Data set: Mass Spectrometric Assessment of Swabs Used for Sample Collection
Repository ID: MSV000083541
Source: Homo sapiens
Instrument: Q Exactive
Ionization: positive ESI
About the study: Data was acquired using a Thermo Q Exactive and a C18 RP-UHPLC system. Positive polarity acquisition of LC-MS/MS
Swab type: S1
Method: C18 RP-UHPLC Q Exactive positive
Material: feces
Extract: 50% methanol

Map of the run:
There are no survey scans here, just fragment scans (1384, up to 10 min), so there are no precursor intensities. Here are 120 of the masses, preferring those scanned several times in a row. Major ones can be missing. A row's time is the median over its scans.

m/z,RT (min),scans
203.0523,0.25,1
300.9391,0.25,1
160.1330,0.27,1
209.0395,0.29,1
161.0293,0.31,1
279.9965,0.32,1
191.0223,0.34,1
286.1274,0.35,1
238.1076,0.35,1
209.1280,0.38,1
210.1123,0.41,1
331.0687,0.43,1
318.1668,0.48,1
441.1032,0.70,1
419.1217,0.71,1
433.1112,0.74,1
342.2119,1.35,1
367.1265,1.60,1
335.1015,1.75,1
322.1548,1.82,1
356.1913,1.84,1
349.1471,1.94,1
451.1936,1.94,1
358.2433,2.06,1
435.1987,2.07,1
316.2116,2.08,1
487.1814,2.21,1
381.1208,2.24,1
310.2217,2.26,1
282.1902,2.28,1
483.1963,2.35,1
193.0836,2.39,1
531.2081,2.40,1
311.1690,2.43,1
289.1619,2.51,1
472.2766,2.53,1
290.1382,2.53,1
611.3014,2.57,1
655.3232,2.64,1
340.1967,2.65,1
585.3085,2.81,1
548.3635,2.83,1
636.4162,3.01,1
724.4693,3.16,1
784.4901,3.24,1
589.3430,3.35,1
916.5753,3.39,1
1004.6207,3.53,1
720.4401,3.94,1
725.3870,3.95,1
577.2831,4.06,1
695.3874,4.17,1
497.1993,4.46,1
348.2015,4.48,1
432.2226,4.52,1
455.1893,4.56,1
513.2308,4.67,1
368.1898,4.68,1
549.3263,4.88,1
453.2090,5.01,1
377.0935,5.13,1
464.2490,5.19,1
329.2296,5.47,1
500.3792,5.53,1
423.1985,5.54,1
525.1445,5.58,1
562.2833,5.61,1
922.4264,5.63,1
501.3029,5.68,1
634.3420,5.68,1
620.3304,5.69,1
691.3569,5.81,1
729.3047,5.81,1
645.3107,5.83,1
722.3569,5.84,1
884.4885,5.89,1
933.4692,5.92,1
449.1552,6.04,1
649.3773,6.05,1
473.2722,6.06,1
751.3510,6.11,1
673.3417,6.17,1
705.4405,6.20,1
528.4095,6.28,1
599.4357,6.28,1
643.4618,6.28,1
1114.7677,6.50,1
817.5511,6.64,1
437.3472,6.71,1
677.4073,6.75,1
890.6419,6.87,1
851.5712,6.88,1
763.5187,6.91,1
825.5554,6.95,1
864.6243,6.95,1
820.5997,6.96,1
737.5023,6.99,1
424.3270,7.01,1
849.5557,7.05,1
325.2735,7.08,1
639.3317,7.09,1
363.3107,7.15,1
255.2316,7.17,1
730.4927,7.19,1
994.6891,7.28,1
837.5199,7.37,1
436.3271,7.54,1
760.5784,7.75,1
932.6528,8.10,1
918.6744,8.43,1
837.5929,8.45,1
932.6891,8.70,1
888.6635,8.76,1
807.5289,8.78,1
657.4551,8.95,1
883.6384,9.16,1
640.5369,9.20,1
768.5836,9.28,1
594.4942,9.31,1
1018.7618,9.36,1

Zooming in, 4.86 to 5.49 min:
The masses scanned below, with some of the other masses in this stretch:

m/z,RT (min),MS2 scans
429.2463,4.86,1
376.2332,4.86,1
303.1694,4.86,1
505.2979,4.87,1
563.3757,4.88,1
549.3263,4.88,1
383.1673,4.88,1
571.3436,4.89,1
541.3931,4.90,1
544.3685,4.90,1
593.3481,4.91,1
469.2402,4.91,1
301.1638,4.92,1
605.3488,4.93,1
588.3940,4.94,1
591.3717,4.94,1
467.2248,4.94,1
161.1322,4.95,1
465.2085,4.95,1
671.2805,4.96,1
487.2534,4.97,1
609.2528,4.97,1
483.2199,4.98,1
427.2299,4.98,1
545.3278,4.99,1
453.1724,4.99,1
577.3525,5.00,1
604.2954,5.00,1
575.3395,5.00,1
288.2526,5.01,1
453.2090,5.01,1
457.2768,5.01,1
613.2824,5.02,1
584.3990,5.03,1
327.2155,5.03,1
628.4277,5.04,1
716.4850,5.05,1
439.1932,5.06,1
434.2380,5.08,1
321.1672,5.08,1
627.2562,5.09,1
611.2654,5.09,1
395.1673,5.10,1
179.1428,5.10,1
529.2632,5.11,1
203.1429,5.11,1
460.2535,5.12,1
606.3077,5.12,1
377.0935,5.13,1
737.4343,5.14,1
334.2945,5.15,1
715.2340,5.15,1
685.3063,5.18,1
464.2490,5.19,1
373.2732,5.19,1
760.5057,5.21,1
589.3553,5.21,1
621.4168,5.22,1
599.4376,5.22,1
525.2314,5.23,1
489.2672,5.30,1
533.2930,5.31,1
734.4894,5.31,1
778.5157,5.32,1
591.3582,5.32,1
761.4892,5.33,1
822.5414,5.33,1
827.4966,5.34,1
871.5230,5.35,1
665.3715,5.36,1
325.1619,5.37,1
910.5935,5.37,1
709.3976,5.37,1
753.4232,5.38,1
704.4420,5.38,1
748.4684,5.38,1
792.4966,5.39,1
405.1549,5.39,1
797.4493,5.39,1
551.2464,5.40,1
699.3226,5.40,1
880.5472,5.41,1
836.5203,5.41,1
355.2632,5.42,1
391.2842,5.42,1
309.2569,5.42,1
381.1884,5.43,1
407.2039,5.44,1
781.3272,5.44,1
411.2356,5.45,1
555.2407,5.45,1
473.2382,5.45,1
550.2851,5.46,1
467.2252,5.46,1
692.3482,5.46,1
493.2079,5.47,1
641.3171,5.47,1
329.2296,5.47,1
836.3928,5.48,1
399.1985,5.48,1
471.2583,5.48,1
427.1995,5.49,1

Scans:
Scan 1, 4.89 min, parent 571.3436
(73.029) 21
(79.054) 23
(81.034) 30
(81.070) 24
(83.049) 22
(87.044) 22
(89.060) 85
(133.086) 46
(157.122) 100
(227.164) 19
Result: Low-mass fragments fit 157.122 C9H17O2+, 89.060 C4H9O2+, 87.044 C4H7O2+, 83.049 C5H7O+, 81.070 C6H9+, 81.034 C5H5O+, 79.054 C6H7+, 73.029 C3H5O2+. Often a marker: 89.060 (polyethylene glycol unit); isomers are possible. Candidate ion formulas, none certain: C25H51N2O12+, score 0.32. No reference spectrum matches.

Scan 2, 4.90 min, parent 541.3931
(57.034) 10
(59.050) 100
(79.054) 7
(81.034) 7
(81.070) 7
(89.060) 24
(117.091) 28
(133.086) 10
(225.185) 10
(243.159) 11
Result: [M+H]+ of C27H56O10; probably PPG (9), CC(O)COC(C)COC(C)COC(C)COC(C)COC(C)COC(C)COC(C)COC(C)CO or a near isomer. Estimated probability 0.75. Likely class: Organooxygen compounds.
Peak assignments:
57.034 = C3H5O+
59.050 = C3H7O+
79.054 = C6H7+
81.034 = C5H5O+
81.070 = C6H9+
89.060 = C4H9O2+
117.091 = C6H13O2+
225.185 = C14H25O2+
243.159 = C13H23O4+
Structure candidates for C27H56O10 [M+H]+, most likely first:
PPG (9), CC(O)COC(C)COC(C)COC(C)COC(C)COC(C)COC(C)COC(C)COC(C)CO (42%)
none of these (58%)

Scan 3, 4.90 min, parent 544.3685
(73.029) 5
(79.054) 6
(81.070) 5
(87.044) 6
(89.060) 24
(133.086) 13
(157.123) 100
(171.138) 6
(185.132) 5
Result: [M+NH4]+ of C25H50O11; a weak lead is CCCCCCC(=O)OCCOCCOCCOCCOCCOCCOCCOCCOCCO or something close to it. Estimated probability 0.51.
Peak assignments:
73.029 = C3H5O2+
79.054 = C6H7+
81.070 = C6H9+
87.044 = C4H7O2+
89.060 = C4H9O2+
157.123 = C9H17O2+
171.138 = C10H19O2+
185.132 = C14H17+
Structure candidates for C25H50O11 [M+NH4]+, most likely first:
CCCCCCC(=O)OCCOCCOCCOCCOCCOCCOCCOCCOCCO (40%)
none of these (60%)

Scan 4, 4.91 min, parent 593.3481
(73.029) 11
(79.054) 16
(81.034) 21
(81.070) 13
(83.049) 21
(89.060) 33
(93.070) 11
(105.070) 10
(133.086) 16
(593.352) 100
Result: C27H54NaO12+; most likely C27H54O12 as [M+Na]+. No structure assigned. This ion alone may not settle the call. Estimated probability 0.84.
Peak assignments:
73.029 = C3H5O2+
79.054 = C6H7+
81.034 = C5H5O+
81.070 = C6H9+
83.049 = C5H7O+
89.060 = C4H9O2+
93.070 = C7H9+
105.070 = C8H9+
593.352 = C27H54NaO12+ (precursor)

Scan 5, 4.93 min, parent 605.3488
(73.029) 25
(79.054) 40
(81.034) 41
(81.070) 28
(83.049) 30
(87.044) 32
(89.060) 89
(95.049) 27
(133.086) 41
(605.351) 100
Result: Best ion formula, uncertain: C28H54NaO12+. This ion alone may not settle the call. Estimated probability 0.50.
Peak assignments:
73.029 = C3H5O2+
79.054 = C6H7+
81.034 = C5H5O+
81.070 = C6H9+
83.049 = C5H7O+
87.044 = C4H7O2+
89.060 = C4H9O2+
95.049 = C6H7O+
605.351 = C28H54NaO12+ (precursor)

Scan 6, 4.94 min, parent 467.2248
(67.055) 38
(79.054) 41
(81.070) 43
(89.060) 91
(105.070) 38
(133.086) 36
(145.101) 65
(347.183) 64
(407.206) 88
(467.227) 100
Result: C22H36NaO9+; most likely C22H36O9 as [M+Na]+. No structure assigned. Estimated probability 0.90.
Peak assignments:
67.055 = C5H7+
79.054 = C6H7+
81.070 = C6H9+
89.060 = C4H9O2+
105.070 = C8H9+
145.101 = C11H13+
347.183 = C18H28NaO5+
407.206 = C20H32NaO7+ (loss of C2H4O2)
467.227 = C22H36NaO9+ (precursor)

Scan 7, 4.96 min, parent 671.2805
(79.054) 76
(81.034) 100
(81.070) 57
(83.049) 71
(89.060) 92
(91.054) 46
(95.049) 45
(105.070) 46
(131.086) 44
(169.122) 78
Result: Low-mass fragments fit 169.122 C10H17O2+, 131.086 C10H11+, 105.070 C8H9+, 95.049 C6H7O+, 91.054 C7H7+, 89.060 C4H9O2+, 83.049 C5H7O+, 81.070 C6H9+, 81.034 C5H5O+, 79.054 C6H7+. Often a marker: 91.054 (benzyl or tropylium), 89.060 (polyethylene glycol unit); isomers are possible. Candidate ion formulas, none certain: C34H43N2O12+, score 0.21. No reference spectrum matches.

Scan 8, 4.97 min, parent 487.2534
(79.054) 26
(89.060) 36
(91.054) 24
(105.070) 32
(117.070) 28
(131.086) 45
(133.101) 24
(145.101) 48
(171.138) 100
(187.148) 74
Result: Best ion formula, uncertain: C24H39O10+. This ion alone may not settle the call. Estimated probability 0.68.
Peak assignments:
79.054 = C6H7+
89.060 = C4H9O2+
91.054 = C7H7+
105.070 = C8H9+
117.070 = C9H9+
131.086 = C10H11+
145.101 = C11H13+
171.138 = C10H19O2+
187.148 = C14H19+

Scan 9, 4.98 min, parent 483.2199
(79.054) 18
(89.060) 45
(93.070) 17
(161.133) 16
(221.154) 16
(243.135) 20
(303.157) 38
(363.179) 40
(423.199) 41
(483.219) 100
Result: Best ion formula, uncertain: C22H36NaO10+. Estimated probability 0.59.
Peak assignments:
79.054 = C6H7+
89.060 = C4H9O2+
93.070 = C7H9+
161.133 = C12H17+
221.154 = C14H21O2+
243.135 = C14H20NaO2+
303.157 = C16H24NaO4+
363.179 = C18H28NaO6+
423.199 = C20H32NaO8+ (loss of C2H4O2)
483.219 = C22H36NaO10+ (precursor)

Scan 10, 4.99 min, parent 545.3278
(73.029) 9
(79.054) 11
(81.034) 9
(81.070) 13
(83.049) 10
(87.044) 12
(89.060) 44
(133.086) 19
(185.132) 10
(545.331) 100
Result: C26H50NaO10+; most likely C26H50O10 as [M+Na]+. No structure assigned. This ion alone may not settle the call. Estimated probability 0.74.
Peak assignments:
73.029 = C3H5O2+
79.054 = C6H7+
81.034 = C5H5O+
81.070 = C6H9+
83.049 = C5H7O+
87.044 = C4H7O2+
89.060 = C4H9O2+
185.132 = C14H17+
545.331 = C26H50NaO10+ (precursor)

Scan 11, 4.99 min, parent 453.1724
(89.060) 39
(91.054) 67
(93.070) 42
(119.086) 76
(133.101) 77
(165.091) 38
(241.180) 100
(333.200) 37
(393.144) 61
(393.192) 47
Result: Low-mass fragments fit 165.091 C10H13O2+, 119.086 C9H11+, 93.070 C7H9+, 91.054 C7H7+, 89.060 C4H9O2+. Often a marker: 91.054 (benzyl or tropylium), 89.060 (polyethylene glycol unit); isomers are possible. Candidate ion formulas, none certain: C20H30NaO10+, score 0.17. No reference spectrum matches.

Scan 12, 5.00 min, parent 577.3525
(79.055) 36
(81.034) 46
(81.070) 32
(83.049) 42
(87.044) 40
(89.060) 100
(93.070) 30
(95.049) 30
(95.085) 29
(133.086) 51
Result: Best ion formula, uncertain: C27H54NaO11+. Estimated probability 0.68.
Peak assignments:
79.055 = C6H7+
81.034 = C5H5O+
81.070 = C6H9+
83.049 = C5H7O+
87.044 = C4H7O2+
89.060 = C4H9O2+
93.070 = C7H9+
95.049 = C6H7O+
95.085 = C7H11+
Structure candidates for C27H54O11 [M+Na]+, most likely first:
CCCCCCCCOCCOCCOCCOCCOCCOCCOCCOCCOCCC(=O)O (43%)
none of these (57%)

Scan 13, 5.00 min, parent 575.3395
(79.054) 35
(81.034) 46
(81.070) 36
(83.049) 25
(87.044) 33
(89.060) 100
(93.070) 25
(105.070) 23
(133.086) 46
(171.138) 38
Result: Low-mass fragments fit 171.138 C10H19O2+, 105.070 C8H9+, 93.070 C7H9+, 89.060 C4H9O2+, 87.044 C4H7O2+, 83.049 C5H7O+, 81.070 C6H9+, 81.034 C5H5O+, 79.054 C6H7+. Often a marker: 89.060 (polyethylene glycol unit); isomers are possible. Formula: undetermined. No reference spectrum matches.

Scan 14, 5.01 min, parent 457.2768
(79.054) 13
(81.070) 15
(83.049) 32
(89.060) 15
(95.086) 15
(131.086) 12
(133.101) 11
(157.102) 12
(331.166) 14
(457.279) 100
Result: Low-mass fragments fit 157.102 C12H13+, 131.086 C10H11+, 95.086 C7H11+, 89.060 C4H9O2+, 83.049 C5H7O+, 81.070 C6H9+, 79.054 C6H7+. Often a marker: 89.060 (polyethylene glycol unit); isomers are possible. Candidate ion formulas, none certain: C22H42NaO8+, score 0.16. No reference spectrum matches.

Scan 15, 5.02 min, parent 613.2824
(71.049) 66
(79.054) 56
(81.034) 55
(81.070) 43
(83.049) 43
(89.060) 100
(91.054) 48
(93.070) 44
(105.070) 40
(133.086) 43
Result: Best ion formula, uncertain: C26H49N2O10S2+. This spectrum alone may not be enough to confirm it. Estimated probability 0.59.
Peak assignments:
71.049 = C4H7O+
79.054 = C6H7+
81.034 = C5H5O+
81.070 = C6H9+
83.049 = C5H7O+
89.060 = C4H9O2+
91.054 = C7H7+
93.070 = C7H9+
105.070 = C8H9+

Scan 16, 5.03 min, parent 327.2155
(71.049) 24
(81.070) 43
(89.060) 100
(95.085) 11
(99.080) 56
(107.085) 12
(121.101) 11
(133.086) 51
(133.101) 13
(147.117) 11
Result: C18H31O5+; most likely C18H30O5 as [M+H]+. No structure assigned. Estimated probability 0.71.
Peak assignments:
71.049 = C4H7O+
81.070 = C6H9+
95.085 = C7H11+
99.080 = C6H11O+
107.085 = C8H11+
121.101 = C9H13+
147.117 = C11H15+

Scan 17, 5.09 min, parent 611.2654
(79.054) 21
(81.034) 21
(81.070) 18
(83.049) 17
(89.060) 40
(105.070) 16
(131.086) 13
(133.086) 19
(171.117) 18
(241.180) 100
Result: Best ion formula, uncertain: C28H44NaO13+. Estimated probability 0.65.
Peak assignments:
79.054 = C6H7+
81.034 = C5H5O+
81.070 = C6H9+
83.049 = C5H7O+
89.060 = C4H9O2+
105.070 = C8H9+
131.086 = C10H11+
171.117 = C13H15+
241.180 = C14H25O3+

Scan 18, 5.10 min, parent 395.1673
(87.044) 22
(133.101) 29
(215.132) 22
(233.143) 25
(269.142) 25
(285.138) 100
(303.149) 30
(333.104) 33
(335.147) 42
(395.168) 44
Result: Best ion formula, uncertain: C18H28NaO8+.

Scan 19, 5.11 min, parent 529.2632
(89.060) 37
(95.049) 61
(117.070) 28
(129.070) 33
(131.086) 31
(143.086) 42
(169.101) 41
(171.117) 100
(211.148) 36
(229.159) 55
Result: C26H41O11+; most likely C26H40O11 as [M+H]+. No structure assigned. Estimated probability 0.79.
Peak assignments:
89.060 = C4H9O2+
95.049 = C6H7O+
117.070 = C9H9+
129.070 = C10H9+
131.086 = C10H11+
143.086 = C11H11+
169.101 = C13H13+
171.117 = C13H15+
211.148 = C16H19+
229.159 = C16H21O+

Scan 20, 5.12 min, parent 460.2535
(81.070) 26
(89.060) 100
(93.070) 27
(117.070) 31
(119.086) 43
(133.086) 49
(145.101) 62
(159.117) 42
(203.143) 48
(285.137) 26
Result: C22H38NO9+; most likely C22H34O9 as [M+NH4]+. No structure assigned. Estimated probability 0.90.
Peak assignments:
81.070 = C6H9+
89.060 = C4H9O2+
93.070 = C7H9+
117.070 = C9H9+
119.086 = C9H11+
145.101 = C11H13+
159.117 = C12H15+
203.143 = C14H19O+

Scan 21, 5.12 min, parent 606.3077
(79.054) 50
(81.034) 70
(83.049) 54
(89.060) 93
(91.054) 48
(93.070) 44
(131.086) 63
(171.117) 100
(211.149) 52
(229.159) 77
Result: Low-mass fragments fit 171.117 C13H15+, 131.086 C10H11+, 93.070 C7H9+, 91.054 C7H7+, 89.060 C4H9O2+, 83.049 C5H7O+, 81.034 C5H5O+, 79.054 C6H7+. Often a marker: 91.054 (benzyl or tropylium), 89.060 (polyethylene glycol unit); isomers are possible. Candidate ion formulas, none certain: C35H44NO8+, score 0.08. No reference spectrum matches.

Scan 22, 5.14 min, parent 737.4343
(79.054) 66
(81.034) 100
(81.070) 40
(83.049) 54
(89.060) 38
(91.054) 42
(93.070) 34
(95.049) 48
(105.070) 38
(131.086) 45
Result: Low-mass fragments fit 131.086 C10H11+, 105.070 C8H9+, 95.049 C6H7O+, 93.070 C7H9+, 91.054 C7H7+, 89.060 C4H9O2+, 83.049 C5H7O+, 81.070 C6H9+, 81.034 C5H5O+, 79.054 C6H7+. Often a marker: 91.054 (benzyl or tropylium), 89.060 (polyethylene glycol unit); isomers are possible. Formula: undetermined. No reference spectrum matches.

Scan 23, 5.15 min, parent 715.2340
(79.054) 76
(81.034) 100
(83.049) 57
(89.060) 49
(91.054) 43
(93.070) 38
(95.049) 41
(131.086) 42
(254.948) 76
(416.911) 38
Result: Low-mass fragments fit 131.086 C10H11+, 95.049 C6H7O+, 93.070 C7H9+, 91.054 C7H7+, 89.060 C4H9O2+, 83.049 C5H7O+, 81.034 C5H5O+, 79.054 C6H7+. Often a marker: 91.054 (benzyl or tropylium), 89.060 (polyethylene glycol unit); isomers are possible. Formula: undetermined. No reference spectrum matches.

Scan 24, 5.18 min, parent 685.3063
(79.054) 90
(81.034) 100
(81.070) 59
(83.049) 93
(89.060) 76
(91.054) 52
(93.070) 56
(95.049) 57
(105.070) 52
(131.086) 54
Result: Candidate ion formulas, none certain: C33H49O15+, score 0.85. Top candidate: [M+H]+ of C33H48O15. Assuming C33H49O15+: peaks explained: 131.086 C10H11+, 105.070 C8H9+, 95.049 C6H7O+, 93.070 C7H9+, 91.054 C7H7+, 89.060 C4H9O2+, 83.049 C5H7O+, 81.070 C6H9+, 81.034 C5H5O+, 79.054 C6H7+. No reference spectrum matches.

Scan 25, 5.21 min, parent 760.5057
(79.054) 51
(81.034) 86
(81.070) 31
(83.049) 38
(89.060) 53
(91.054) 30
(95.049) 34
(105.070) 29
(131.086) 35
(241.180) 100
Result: Best ion formula, uncertain: C36H74NO15+. This ion alone may not settle the call. Estimated probability 0.53.
Peak assignments:
79.054 = C6H7+
81.034 = C5H5O+
81.070 = C6H9+
83.049 = C5H7O+
89.060 = C4H9O2+
91.054 = C7H7+
95.049 = C6H7O+
105.070 = C8H9+
131.086 = C10H11+
241.180 = C14H25O3+

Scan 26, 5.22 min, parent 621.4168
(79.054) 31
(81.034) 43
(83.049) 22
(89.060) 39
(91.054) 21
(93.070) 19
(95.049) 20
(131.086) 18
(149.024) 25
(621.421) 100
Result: C30H62NaO11+; most likely C30H62O11 as [M+Na]+. No structure assigned. This ion alone may not settle the call. Estimated probability 0.79.
Peak assignments:
79.054 = C6H7+
81.034 = C5H5O+
83.049 = C5H7O+
89.060 = C4H9O2+
91.054 = C7H7+
93.070 = C7H9+
95.049 = C6H7O+
131.086 = C10H11+
149.024 = C8H5O3+
621.421 = C30H62NaO11+ (precursor)

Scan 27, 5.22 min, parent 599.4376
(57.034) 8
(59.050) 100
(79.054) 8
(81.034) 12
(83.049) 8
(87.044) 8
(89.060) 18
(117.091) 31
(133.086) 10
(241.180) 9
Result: C30H63O11+; most likely C30H62O11 as [M+H]+. No structure assigned. Estimated probability 0.84. Likely class: Organooxygen compounds. This scan alone may not settle the call.
Peak assignments:
57.034 = C3H5O+
59.050 = C3H7O+
79.054 = C6H7+
81.034 = C5H5O+
83.049 = C5H7O+
87.044 = C4H7O2+
89.060 = C4H9O2+
117.091 = C6H13O2+
241.180 = C14H25O3+

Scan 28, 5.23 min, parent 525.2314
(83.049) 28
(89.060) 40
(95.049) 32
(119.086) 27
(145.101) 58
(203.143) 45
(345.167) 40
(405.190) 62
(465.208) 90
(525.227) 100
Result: Low-mass fragments fit 145.101 C11H13+, 119.086 C9H11+, 95.049 C6H7O+, 89.060 C4H9O2+, 83.049 C5H7O+. Often a marker: 89.060 (polyethylene glycol unit); isomers are possible. Candidate ion formulas, none certain: C24H38NaO11+, score 0.17. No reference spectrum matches.

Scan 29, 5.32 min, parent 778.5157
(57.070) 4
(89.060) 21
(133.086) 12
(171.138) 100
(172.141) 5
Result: [M+NH4]+ of C36H72O16, probably CCCCCCCC(=O)OCCOCCOCCOCCOCCOCCOCCOCCOCCOCCOCCOCCOCCOCCO. Estimated probability 0.72. Likely class: Fatty Acyls.
Peak assignments:
57.070 = C4H9+ from *CCCC
89.060 = C4H9O2+ from *CCOCCO
171.138 = C10H19O2+ from *CCOC(=O)CCCCCCC
Structure candidates for C36H72O16 [M+NH4]+, most likely first:
CCCCCCCC(=O)OCCOCCOCCOCCOCCOCCOCCOCCOCCOCCOCCOCCOCCOCCO (72%)
CCCCC(CC)C(=O)OCCOCCOCCOCCOCCOCCOCCOCCOCCOCCOCCOCCOCCOCCO (4%)
none of these (24%)

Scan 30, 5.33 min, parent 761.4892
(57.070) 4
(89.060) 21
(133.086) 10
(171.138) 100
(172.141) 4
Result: Appears at about the same time as scan 29, and together they fit one molecule, C36H72O16, as [M+NH4]+ there and [M+H]+ here. Tentatively CCCCCCCC(=O)OCCOCCOCCOCCOCCOCCOCCOCCOCCOCCOCCOCCOCCOCCO (C36H72O16, [M+H]+). Estimated probability 0.69.
Peak assignments:
57.070 = C4H9+
89.060 = C4H9O2+
171.138 = C10H19O2+
Structure candidates for C36H72O16 [M+H]+, most likely first:
CCCCCCCC(=O)OCCOCCOCCOCCOCCOCCOCCOCCOCCOCCOCCOCCOCCOCCO (69%)
CCCCC(CC)C(=O)OCCOCCOCCOCCOCCOCCOCCOCCOCCOCCOCCOCCOCCOCCO (6%)
none of these (25%)

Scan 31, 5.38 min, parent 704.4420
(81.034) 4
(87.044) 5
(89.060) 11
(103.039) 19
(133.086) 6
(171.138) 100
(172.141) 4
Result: Tentatively CCCCCCCC(=O)OCCOCCOCCOCCOCCOCCOCCOCCOCCOCCOCCOCC(=O)O (C32H62O15, [M+NH4]+). Estimated probability 0.54. Likely class: Carboxylic acids and derivatives.
Peak assignments:
81.034 = C5H5O+
87.044 = C4H7O2+
89.060 = C4H9O2+
103.039 = C4H7O3+
171.138 = C10H19O2+
Structure candidates for C32H62O15 [M+NH4]+, most likely first:
CCCCCCCC(=O)OCCOCCOCCOCCOCCOCCOCCOCCOCCOCCOCCOCC(=O)O (54%)
CCCCCCCC(=O)OCCOC(=O)COCCOCCOCCOCCOCCOCCOCCOCCOCCOCCO (in silico) (3%)
none of these (43%)

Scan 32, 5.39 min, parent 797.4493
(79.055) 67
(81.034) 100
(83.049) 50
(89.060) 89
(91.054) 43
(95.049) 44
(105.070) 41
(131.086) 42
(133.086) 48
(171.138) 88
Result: C36H70NaO17+; most likely C36H70O17 as [M+Na]+. No structure assigned. Estimated probability 0.91. Likely class: Carboxylic acids and derivatives. This ion alone may not settle the call.
Peak assignments:
79.055 = C6H7+
81.034 = C5H5O+
83.049 = C5H7O+
89.060 = C4H9O2+
91.054 = C7H7+
95.049 = C6H7O+
105.070 = C8H9+
131.086 = C10H11+
171.138 = C10H19O2+

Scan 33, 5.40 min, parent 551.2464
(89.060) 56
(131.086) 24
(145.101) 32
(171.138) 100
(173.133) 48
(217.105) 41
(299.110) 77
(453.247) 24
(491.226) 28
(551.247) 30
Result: C26H40NaO11+; most likely C26H40O11 as [M+Na]+. No structure assigned. Estimated probability 0.79.
Peak assignments:
89.060 = C4H9O2+
131.086 = C10H11+
145.101 = C11H13+
171.138 = C10H19O2+
173.133 = C13H17+
217.105 = C8H18NaO5+
299.110 = C12H20NaO7+
453.247 = C22H38NaO8+ (loss of C4H2O3)
491.226 = C24H36NaO9+ (loss of C2H4O2)
551.247 = C26H40NaO11+ (precursor)

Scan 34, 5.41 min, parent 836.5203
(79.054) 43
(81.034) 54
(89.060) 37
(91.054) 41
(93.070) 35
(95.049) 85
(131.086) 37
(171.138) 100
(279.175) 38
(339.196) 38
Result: C38H78NO18+; most likely C38H74O18 as [M+NH4]+. No structure assigned. Estimated probability 0.85. Likely class: Carboxylic acids and derivatives.
Peak assignments:
79.054 = C6H7+
81.034 = C5H5O+
89.060 = C4H9O2+
91.054 = C7H7+
93.070 = C7H9+
95.049 = C6H7O+
131.086 = C10H11+
171.138 = C10H19O2+
279.175 = C20H23O+
339.196 = C22H27O3+
Structure candidates for C38H74O18 [M+NH4]+, most likely first:
CCCCCCCC(=O)OCCOCCOCCOCCOCCOCCOCCOCCOCCOCCOCCOCCOCCOCCOCC(=O)O (in silico) (9%)
CC(C)(C)OC(=O)COCCOCCOCCOCCOCCOCCOCCOCCOCCOCCOCCOCCOCCOCC(=O)OC(C)(C)C (4%)
CCCCC(CC)C(=O)OCCOCCOCCOCCOCCOCCOCCOCCOCCOCCOCCOCCOCCOCCOCC(=O)O (in silico) (3%)
none of these (84%)

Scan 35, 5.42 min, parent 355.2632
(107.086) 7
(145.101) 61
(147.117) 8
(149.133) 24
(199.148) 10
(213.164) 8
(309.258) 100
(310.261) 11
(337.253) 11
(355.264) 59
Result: The ion is C24H35O2+. Estimated probability 1.00. Likely class: Steroids and steroid derivatives. May be an in-source fragment.
Peak assignments:
107.086 = C8H11+
145.101 = C11H13+
147.117 = C11H15+
149.133 = C11H17+
199.148 = C15H19+
213.164 = C16H21+
309.258 = C23H33+ (loss of CH2O2)
337.253 = C24H33O+ (loss of H2O)
355.264 = C24H35O2+ (precursor)

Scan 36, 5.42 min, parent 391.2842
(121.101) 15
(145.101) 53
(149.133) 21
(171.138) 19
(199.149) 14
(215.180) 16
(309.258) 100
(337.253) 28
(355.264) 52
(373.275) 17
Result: 12-Ketolithocholic acid, C24H38O4, [M+H]+, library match (level 2). SMILES CC(CCC(=O)O)C1CCC2C3CCC4CC(O)CCC4(C)C3CC(=O)C12C.
Peak assignments:
121.101 = C9H13+
145.101 = C11H13+
149.133 = C11H17+
199.149 = C15H19+
215.180 = C16H23+
309.258 = C23H33+
337.253 = C24H33O+ (loss of 3 H2O)
355.264 = C24H35O2+ (loss of 2 H2O)
373.275 = C24H37O3+ (loss of H2O)

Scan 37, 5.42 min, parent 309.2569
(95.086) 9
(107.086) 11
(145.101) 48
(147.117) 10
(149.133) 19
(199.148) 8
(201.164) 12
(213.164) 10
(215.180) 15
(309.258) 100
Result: The ion is C23H33+. May be an in-source fragment. Estimated probability 0.97.
Peak assignments:
95.086 = C7H11+
107.086 = C8H11+
145.101 = C11H13+
147.117 = C11H15+
149.133 = C11H17+
199.148 = C15H19+
201.164 = C15H21+
213.164 = C16H21+ (loss of C7H12)
215.180 = C16H23+ (loss of C7H10)
309.258 = C23H33+ (precursor)

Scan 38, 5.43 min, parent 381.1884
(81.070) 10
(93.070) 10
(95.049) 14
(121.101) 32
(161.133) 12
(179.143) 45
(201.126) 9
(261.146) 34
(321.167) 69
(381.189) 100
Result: C18H30NaO7+; most likely C18H30O7 as [M+Na]+. No structure assigned. Estimated probability 0.97.
Peak assignments:
81.070 = C6H9+
93.070 = C7H9+
95.049 = C6H7O+
121.101 = C9H13+
161.133 = C12H17+
179.143 = C12H19O+
201.126 = C12H18NaO+
261.146 = C14H22NaO3+
321.167 = C16H26NaO5+ (loss of C2H4O2)
381.189 = C18H30NaO7+ (precursor)

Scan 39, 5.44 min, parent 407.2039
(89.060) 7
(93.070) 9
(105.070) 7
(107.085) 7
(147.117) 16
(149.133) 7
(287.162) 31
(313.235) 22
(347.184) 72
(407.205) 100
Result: C20H32NaO7+; most likely C20H32O7 as [M+Na]+. No structure assigned. Estimated probability 0.99.
Peak assignments:
89.060 = C4H9O2+
93.070 = C7H9+
105.070 = C8H9+
107.085 = C8H11+
147.117 = C11H15+
149.133 = C11H17+
287.162 = C16H24NaO3+
347.184 = C18H28NaO5+ (loss of C2H4O2)
407.205 = C20H32NaO7+ (precursor)
Structure candidates for C20H32O7 [M+Na]+, most likely first:
CC(=O)OC1CC2(C)C(OC(C)=O)C(C)(O)CCC2C(C)(C)C1OC(C)=O (10%)
none of these (90%)

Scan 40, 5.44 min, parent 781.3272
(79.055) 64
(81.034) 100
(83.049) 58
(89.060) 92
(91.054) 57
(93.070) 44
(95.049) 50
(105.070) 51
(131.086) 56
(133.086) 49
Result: Low-mass fragments fit 131.086 C10H11+, 105.070 C8H9+, 95.049 C6H7O+, 93.070 C7H9+, 91.054 C7H7+, 89.060 C4H9O2+, 83.049 C5H7O+, 81.034 C5H5O+, 79.055 C6H7+. Often a marker: 91.054 (benzyl or tropylium), 89.060 (polyethylene glycol unit); isomers are possible. Formula: undetermined. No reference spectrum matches.

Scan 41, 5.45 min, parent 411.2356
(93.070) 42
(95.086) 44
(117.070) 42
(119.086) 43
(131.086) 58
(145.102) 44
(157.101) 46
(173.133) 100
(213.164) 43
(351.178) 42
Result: C22H35O7+ fits the precursor's mass; [M+H]+ of C22H34O7. Structure not assigned.
Peak assignments:
93.070 = C7H9+
95.086 = C7H11+
117.070 = C9H9+
119.086 = C9H11+
131.086 = C10H11+
145.102 = C11H13+
157.101 = C12H13+
173.133 = C13H17+
213.164 = C16H21+

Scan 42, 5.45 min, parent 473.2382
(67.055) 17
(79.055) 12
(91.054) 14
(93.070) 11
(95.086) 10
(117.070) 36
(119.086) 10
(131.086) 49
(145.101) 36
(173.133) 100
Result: The ion is C23H37O10+. Estimated probability 0.99.
Peak assignments:
67.055 = C5H7+
79.055 = C6H7+
91.054 = C7H7+
93.070 = C7H9+
95.086 = C7H11+
117.070 = C9H9+
119.086 = C9H11+
131.086 = C10H11+
145.101 = C11H13+
173.133 = C13H17+

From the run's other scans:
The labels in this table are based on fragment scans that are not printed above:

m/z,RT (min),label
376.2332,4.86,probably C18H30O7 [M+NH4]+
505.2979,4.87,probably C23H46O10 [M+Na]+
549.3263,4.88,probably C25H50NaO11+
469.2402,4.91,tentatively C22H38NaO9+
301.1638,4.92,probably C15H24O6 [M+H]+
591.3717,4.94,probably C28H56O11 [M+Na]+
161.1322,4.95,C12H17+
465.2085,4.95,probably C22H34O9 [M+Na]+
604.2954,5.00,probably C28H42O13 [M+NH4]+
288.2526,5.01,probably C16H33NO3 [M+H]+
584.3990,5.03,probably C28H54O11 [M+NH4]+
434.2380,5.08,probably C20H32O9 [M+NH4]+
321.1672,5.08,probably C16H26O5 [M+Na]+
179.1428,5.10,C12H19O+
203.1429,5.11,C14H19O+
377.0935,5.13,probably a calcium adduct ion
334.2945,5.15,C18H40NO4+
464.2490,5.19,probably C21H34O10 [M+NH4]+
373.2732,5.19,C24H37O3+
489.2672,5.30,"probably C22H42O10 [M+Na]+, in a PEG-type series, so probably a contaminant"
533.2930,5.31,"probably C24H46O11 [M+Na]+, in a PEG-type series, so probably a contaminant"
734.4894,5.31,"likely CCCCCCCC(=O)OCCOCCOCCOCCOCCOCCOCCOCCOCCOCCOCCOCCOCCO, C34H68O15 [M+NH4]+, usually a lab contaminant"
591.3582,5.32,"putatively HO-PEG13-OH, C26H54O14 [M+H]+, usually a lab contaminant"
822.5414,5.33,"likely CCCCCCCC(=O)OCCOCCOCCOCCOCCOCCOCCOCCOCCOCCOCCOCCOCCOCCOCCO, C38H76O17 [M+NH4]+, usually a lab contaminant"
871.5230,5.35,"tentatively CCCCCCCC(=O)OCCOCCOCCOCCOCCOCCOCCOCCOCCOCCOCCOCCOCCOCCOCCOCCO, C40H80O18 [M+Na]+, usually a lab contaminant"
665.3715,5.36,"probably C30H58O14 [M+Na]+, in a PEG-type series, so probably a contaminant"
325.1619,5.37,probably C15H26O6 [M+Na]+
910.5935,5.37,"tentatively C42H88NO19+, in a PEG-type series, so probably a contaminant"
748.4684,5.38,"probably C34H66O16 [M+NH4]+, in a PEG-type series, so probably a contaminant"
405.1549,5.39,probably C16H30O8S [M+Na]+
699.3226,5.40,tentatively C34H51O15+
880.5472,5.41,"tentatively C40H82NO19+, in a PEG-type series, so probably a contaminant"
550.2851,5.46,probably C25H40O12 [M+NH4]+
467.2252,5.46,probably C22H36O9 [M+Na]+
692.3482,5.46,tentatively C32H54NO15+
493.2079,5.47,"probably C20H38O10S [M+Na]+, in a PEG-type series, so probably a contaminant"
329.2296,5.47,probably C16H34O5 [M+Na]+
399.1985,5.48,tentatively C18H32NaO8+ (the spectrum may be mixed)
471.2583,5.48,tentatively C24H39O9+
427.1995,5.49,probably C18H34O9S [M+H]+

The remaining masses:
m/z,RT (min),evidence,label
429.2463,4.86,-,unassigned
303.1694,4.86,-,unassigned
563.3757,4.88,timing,"probably [M+Na]+ of the molecule that gives 541.3931 (likely PPG (9) or an isomer), usually a lab contaminant"
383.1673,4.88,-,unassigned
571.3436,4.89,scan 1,unassigned
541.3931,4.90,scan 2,"likely PPG (9) or an isomer, C27H56O10 [M+H]+, usually a lab contaminant"
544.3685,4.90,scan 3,"tentatively CCCCCCC(=O)OCCOCCOCCOCCOCCOCCOCCOCCOCCO or an isomer, C25H50O11 [M+NH4]+, usually a lab contaminant"
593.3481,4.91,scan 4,probably C27H54O12 [M+Na]+
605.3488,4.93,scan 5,tentatively C28H54NaO12+
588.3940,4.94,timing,probably [M+NH4]+ of the molecule that gives 593.3481 (C27H54O12)
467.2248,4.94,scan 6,probably C22H36O9 [M+Na]+
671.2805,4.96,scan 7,unassigned
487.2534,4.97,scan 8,tentatively C24H39O10+
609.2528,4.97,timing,probably [M+Na]+ of the molecule that gives 604.2954 (C28H42O13)
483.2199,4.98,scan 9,tentatively C22H36NaO10+
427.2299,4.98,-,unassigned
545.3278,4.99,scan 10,"probably C26H50O10 [M+Na]+, in a PEG-type series, so probably a contaminant"
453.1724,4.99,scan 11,unassigned
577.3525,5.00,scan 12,tentatively C27H54NaO11+
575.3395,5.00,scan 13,unassigned
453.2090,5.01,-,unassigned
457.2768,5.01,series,"likely an ethoxylated polymer, one of a series with steps of C2H4O"
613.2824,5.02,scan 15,tentatively C26H49N2O10S2+
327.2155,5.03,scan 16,probably C18H30O5 [M+H]+
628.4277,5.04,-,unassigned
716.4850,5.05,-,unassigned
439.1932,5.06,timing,probably [M+Na]+ of the molecule that gives 434.2380 (C20H32O9)
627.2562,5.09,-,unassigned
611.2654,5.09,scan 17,tentatively C28H44NaO13+
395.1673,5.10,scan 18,tentatively C18H28NaO8+
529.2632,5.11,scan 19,probably C26H40O11 [M+H]+
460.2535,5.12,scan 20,probably C22H34O9 [M+NH4]+
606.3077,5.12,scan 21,unassigned
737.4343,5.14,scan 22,unassigned
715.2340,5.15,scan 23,unassigned
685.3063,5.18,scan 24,unassigned
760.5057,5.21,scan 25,tentatively C36H74NO15+
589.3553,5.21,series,"likely an ethoxylated polymer, one of a series with steps of C2H4O"
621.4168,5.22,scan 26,probably C30H62O11 [M+Na]+
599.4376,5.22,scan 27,probably C30H62O11 [M+H]+
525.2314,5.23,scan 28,unassigned
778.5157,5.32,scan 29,"likely CCCCCCCC(=O)OCCOCCOCCOCCOCCOCCOCCOCCOCCOCCOCCOCCOCCOCCO, C36H72O16 [M+NH4]+, usually a lab contaminant"
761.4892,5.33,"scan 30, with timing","probably [M+H]+ of the molecule that gives 778.5157 (C36H72O16), usually a lab contaminant"
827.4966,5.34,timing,"probably [M+Na]+ of the molecule that gives 822.5414 (C38H76O17), usually a lab contaminant"
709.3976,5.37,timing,"probably [M+Na]+ of the molecule that gives 704.4420 (C32H62O15), usually a lab contaminant"
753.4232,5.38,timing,"probably [M+Na]+ of the molecule that gives 748.4684 (C34H66O16), in a PEG-type series, so probably a contaminant"
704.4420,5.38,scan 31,"tentatively CCCCCCCC(=O)OCCOCCOCCOCCOCCOCCOCCOCCOCCOCCOCCOCC(=O)O, C32H62O15 [M+NH4]+, usually a lab contaminant"
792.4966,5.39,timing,"probably [M+NH4]+ of the molecule that gives 797.4493 (C36H70O17), in a PEG-type series, so probably a contaminant"
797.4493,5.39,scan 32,"probably C36H70O17 [M+Na]+, in a PEG-type series, so probably a contaminant"
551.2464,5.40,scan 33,probably C26H40O11 [M+Na]+
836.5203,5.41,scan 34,"probably C38H74O18 [M+NH4]+, in a PEG-type series, so probably a contaminant"
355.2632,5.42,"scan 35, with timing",probably [M+H-2H2O]+ of the molecule that gives 391.2842 (putatively 12-Ketolithocholic acid)
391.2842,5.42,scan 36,"putatively 12-Ketolithocholic acid, C24H38O4 [M+H]+"
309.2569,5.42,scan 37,probably C23H33+
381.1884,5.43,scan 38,probably C18H30O7 [M+Na]+
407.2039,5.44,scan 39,probably C20H32O7 [M+Na]+
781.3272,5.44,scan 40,unassigned
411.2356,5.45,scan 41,probably C22H34O7 [M+H]+
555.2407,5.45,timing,probably [M+Na]+ of the molecule that gives 550.2851 (C25H40O12)
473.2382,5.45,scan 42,C23H37O10+
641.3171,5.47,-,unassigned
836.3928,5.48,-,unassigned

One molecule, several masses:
- At 4.90 min, 2 masses probably come from one molecule, likely PPG (9) or an isomer (C27H56O10), usually a lab contaminant: 541.3931 [M+H]+ and 563.3757 [M+Na]+.
- At 4.91 min, 2 masses probably come from one molecule, C27H54O12: 593.3481 [M+Na]+ and 588.3940 [M+NH4]+.
- At 5.00 min, 2 masses probably come from one molecule, C28H42O13: 604.2954 [M+NH4]+ and 609.2528 [M+Na]+.
- At 5.08 min, 2 masses probably come from one molecule, C20H32O9: 434.2380 [M+NH4]+ and 439.1932 [M+Na]+.
- At 5.32 min, 2 masses probably come from one molecule, likely CCCCCCCC(=O)OCCOCCOCCOCCOCCOCCOCCOCCOCCOCCOCCOCCOCCOCCO (C36H72O16), usually a lab contaminant: 778.5157 [M+NH4]+ and 761.4892 [M+H]+.
- At 5.33 min, 2 masses probably come from one molecule, likely CCCCCCCC(=O)OCCOCCOCCOCCOCCOCCOCCOCCOCCOCCOCCOCCOCCOCCOCCO (C38H76O17), usually a lab contaminant: 822.5414 [M+NH4]+ and 827.4966 [M+Na]+.
- At 5.38 min, 2 masses probably come from one molecule, tentatively CCCCCCCC(=O)OCCOCCOCCOCCOCCOCCOCCOCCOCCOCCOCCOCC(=O)O (C32H62O15), usually a lab contaminant: 704.4420 [M+NH4]+ and 709.3976 [M+Na]+.
- At 5.38 min, 2 masses probably come from one molecule, C34H66O16, in a PEG-type series, so probably a contaminant: 748.4684 [M+NH4]+ and 753.4232 [M+Na]+.
- At 5.39 min, 2 masses probably come from one molecule, C36H70O17, in a PEG-type series, so probably a contaminant: 797.4493 [M+Na]+ and 792.4966 [M+NH4]+.
- At 5.42 min, 2 masses probably come from one molecule, putatively 12-Ketolithocholic acid (C24H38O4): 391.2842 [M+H]+ and 355.2632 [M+H-2H2O]+.
- At 5.46 min, 2 masses probably come from one molecule, C25H40O12: 550.2851 [M+NH4]+ and 555.2407 [M+Na]+.